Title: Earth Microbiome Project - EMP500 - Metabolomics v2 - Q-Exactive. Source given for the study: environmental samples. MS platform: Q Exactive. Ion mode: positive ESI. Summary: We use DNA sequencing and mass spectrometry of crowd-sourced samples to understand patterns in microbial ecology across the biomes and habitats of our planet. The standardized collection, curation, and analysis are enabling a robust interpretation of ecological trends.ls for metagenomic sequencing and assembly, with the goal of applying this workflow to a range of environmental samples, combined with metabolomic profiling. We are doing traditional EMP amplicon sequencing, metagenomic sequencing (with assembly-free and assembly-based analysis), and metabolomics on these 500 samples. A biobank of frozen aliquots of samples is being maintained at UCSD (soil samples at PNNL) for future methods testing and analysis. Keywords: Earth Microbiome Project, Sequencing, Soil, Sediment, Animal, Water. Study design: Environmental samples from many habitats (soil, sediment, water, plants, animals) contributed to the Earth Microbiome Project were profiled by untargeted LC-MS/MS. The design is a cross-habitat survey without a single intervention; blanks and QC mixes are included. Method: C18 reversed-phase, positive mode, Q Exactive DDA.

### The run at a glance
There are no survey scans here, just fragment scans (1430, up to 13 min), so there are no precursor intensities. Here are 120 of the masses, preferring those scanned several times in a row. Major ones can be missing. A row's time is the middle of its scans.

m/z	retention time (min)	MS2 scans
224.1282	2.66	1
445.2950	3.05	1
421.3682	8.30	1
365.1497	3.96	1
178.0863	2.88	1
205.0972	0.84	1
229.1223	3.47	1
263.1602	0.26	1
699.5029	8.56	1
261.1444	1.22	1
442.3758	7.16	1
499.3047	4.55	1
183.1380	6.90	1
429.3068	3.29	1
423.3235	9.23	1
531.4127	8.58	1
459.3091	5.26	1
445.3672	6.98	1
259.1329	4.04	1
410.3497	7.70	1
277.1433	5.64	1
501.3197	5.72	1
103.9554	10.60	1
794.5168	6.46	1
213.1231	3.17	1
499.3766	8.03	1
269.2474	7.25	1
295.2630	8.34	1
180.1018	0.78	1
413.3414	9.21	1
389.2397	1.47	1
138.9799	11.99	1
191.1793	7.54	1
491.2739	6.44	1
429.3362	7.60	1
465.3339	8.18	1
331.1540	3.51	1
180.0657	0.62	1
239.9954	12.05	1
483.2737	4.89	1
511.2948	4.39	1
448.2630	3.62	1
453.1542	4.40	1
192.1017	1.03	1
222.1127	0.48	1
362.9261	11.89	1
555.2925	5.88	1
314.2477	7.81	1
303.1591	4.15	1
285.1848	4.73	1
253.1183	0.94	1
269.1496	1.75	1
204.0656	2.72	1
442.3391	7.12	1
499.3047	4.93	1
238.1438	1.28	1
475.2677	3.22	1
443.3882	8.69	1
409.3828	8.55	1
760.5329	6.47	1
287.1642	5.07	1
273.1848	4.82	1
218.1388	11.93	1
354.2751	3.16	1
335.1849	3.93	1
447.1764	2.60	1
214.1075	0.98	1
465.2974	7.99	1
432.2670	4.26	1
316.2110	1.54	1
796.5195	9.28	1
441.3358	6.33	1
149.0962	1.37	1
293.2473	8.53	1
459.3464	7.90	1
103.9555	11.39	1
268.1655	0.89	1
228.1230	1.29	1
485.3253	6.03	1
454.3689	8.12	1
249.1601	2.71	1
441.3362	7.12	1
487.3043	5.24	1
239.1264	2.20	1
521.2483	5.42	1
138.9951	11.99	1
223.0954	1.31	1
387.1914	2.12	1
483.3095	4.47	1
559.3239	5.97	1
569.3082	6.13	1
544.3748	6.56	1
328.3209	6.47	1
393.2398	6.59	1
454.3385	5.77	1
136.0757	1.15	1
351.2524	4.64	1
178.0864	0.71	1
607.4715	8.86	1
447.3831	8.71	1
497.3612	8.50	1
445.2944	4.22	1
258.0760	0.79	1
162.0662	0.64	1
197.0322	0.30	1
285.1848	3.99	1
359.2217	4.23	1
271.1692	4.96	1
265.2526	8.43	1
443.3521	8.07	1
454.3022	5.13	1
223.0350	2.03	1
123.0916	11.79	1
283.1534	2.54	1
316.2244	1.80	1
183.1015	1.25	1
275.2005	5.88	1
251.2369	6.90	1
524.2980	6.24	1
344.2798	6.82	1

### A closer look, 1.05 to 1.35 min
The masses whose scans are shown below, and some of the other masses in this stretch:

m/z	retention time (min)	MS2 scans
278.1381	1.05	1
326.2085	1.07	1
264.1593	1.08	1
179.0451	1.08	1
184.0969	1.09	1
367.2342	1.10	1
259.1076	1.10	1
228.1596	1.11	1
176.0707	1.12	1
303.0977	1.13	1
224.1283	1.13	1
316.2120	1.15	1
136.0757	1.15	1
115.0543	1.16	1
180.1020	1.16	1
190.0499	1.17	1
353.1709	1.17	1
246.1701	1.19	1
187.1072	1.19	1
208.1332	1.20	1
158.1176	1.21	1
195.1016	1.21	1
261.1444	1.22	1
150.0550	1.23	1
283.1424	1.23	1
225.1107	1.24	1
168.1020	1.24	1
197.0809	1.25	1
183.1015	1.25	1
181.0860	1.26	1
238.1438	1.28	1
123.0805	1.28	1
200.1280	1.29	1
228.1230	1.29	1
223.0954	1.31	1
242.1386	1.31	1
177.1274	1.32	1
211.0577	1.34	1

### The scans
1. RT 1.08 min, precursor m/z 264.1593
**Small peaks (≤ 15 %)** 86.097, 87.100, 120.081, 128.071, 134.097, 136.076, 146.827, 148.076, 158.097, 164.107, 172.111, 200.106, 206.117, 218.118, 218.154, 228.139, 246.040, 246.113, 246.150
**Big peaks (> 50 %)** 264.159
Losses from the precursor: H2O to 246.150, 2 H2O to 228.139, CH2O2 to 218.154, C2H6O to 218.118. C15H22NO3+; most likely C15H21NO3 as [M+H]+. No structure assigned.

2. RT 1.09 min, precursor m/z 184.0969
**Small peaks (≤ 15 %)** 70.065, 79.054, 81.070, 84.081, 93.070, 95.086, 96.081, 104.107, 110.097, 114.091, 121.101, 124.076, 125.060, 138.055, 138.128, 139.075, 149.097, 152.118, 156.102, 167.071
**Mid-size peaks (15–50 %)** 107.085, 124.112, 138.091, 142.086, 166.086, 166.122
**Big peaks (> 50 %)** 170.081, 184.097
Composition C9H14NO3+; not identified further.

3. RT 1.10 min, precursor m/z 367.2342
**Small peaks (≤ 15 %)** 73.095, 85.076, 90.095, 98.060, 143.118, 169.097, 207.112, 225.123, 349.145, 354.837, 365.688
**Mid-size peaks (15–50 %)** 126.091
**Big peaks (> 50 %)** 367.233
By mass alone: 169.097 C8H13N2O2+, 143.118 C7H15N2O+, 126.091 C7H12NO+, 98.060 C5H8NO+, 85.076 C4H9N2+. Tentative formulas, best first: C18H31N4O4+ 0.66. Top candidate: [M+H]+ of C18H30N4O4. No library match.

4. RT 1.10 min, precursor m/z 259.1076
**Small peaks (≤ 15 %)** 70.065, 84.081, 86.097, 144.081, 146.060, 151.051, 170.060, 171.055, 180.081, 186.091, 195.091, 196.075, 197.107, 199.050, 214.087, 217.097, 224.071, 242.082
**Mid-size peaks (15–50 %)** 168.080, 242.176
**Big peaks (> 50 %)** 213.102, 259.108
Composition C14H15N2O3+; not identified further.

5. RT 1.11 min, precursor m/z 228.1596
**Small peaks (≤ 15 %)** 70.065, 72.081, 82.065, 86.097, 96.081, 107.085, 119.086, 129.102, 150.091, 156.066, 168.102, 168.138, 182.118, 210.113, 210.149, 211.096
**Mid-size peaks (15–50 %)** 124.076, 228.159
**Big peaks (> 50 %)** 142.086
C12H22NO3+; most likely C12H21NO3 as [M+H]+. No structure assigned.

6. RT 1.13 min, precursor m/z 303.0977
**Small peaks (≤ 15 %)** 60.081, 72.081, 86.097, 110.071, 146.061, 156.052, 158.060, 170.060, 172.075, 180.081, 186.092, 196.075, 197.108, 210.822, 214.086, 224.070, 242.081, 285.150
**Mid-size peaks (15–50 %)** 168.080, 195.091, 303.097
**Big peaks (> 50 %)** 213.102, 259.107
Losses from the precursor: CO2 to 259.107. Ion formula probably C15H15N2O5+.

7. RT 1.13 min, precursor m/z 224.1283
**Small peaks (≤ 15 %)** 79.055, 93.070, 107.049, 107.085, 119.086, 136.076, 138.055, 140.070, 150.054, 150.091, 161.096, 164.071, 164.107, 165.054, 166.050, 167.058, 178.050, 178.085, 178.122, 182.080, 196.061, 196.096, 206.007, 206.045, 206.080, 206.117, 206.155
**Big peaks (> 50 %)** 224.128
Composition C12H18NO3+; not identified further.

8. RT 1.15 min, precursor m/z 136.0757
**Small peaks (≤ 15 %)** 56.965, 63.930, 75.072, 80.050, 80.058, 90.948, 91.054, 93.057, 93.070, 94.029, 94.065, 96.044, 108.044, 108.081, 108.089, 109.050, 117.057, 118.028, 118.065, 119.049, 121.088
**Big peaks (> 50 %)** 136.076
Composition C8H10NO+; not identified further.

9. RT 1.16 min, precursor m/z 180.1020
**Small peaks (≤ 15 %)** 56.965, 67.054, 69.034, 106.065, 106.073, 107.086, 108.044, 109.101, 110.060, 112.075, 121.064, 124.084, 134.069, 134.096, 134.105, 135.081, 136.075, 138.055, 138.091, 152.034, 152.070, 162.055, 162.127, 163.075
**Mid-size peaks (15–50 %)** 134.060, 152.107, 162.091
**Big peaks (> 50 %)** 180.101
Composition C10H14NO2+; not identified further.
Chance of each structure for C10H13NO2 [M+H]+:
- fusaric acid, CCCCc1ccc(C(=O)O)nc1 0.15
- something else 0.85

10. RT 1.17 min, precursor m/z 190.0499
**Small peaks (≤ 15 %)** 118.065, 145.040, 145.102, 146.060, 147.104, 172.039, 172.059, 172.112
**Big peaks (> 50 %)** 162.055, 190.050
Composition C10H8NO3+; not identified further.

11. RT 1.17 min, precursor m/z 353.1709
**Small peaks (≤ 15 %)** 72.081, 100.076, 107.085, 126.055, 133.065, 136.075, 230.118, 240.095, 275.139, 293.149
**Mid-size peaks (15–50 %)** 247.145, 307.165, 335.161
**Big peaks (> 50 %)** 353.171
Losses from the precursor: H2O to 335.161, CH2O2 to 307.165, C2H4O2 to 293.149. Ion formula probably C17H25N2O6+.

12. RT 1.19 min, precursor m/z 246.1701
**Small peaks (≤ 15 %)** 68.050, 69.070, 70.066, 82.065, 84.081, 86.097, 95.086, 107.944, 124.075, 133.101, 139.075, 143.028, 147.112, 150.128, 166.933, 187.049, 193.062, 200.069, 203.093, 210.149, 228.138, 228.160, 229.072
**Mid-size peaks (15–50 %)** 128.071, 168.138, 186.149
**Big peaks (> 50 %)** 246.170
Composition C12H24NO4+; not identified further.

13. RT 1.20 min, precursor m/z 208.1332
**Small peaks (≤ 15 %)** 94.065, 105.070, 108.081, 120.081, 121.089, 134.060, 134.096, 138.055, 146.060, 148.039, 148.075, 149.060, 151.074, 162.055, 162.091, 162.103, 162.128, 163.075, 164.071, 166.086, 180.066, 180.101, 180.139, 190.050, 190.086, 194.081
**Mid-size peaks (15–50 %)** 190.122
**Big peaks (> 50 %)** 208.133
Composition C12H18NO2+; not identified further.

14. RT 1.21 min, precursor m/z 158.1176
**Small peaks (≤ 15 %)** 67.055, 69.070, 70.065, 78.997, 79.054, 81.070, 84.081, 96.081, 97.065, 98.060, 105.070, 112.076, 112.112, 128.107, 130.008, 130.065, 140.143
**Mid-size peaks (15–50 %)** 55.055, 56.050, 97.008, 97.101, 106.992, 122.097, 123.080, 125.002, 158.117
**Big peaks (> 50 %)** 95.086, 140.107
Composition C8H16NO2+; not identified further.

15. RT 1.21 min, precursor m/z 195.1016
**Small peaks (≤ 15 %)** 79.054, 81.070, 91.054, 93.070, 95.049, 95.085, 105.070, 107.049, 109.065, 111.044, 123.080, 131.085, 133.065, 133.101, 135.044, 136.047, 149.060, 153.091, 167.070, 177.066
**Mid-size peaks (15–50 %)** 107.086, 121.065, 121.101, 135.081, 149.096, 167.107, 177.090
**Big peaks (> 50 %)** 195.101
Composition C11H15O3+; not identified further.

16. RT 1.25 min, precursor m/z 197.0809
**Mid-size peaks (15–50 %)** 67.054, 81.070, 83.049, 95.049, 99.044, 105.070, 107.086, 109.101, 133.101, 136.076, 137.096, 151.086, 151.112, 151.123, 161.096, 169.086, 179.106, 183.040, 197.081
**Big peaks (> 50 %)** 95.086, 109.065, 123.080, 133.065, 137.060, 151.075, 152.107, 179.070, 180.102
Losses from the precursor: CH2O2 to 151.075, C2H4O2 to 137.060, CH2O2 + H2O to 133.065, C2H2O3 to 123.080. Composition C10H13O4+; not identified further.
Chance of each structure for C10H12O4 [M+H]+:
- Cantharidin, CC12C(=O)OC(=O)C1(C)C1CCC2O1 0.48
- something else 0.52

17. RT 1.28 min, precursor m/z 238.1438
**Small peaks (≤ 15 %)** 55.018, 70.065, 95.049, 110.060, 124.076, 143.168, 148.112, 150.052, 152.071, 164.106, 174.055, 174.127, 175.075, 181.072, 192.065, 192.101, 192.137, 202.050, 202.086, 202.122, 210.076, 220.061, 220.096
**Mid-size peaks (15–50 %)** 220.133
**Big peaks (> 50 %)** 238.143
Losses from the precursor: H2O to 220.133, 2 H2O to 202.122, CH2O2 to 192.137, C2H6O to 192.101. C13H20NO3+; most likely C13H19NO3 as [M+H]+. No structure assigned.

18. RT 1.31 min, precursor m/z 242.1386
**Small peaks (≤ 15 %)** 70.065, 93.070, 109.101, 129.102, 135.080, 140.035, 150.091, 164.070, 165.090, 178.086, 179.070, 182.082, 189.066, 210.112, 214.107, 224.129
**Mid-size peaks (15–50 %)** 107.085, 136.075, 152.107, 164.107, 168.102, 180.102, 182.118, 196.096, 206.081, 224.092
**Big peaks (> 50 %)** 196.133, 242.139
C12H20NO4+; most likely C12H19NO4 as [M+H]+. No structure assigned.

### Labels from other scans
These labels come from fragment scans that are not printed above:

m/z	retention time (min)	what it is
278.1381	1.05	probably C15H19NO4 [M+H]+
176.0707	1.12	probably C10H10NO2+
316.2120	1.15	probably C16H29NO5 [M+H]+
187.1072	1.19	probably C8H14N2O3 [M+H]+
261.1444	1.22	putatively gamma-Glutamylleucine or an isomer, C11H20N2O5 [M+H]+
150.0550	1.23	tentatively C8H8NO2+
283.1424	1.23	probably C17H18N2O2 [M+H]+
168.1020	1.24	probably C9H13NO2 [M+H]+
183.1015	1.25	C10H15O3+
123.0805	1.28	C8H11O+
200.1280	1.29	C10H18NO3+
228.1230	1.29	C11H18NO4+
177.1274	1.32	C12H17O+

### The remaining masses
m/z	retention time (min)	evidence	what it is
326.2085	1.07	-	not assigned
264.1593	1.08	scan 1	probably C15H21NO3 [M+H]+
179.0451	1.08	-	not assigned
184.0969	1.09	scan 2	C9H14NO3+
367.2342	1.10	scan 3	not assigned
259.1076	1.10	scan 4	C14H15N2O3+
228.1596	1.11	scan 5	probably C12H21NO3 [M+H]+
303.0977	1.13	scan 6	tentatively C15H15N2O5+
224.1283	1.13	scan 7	C12H18NO3+
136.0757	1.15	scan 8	C8H10NO+
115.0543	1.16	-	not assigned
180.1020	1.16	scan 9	C10H14NO2+
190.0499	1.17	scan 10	C10H8NO3+
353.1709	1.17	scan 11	tentatively C17H25N2O6+
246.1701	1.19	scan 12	C12H24NO4+
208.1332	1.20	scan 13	C12H18NO2+
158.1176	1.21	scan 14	C8H16NO2+
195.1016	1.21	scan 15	C11H15O3+
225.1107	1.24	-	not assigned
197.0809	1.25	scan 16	C10H13O4+
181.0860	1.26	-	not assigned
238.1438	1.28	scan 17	probably C13H19NO3 [M+H]+
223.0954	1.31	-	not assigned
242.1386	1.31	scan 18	probably C12H19NO4 [M+H]+
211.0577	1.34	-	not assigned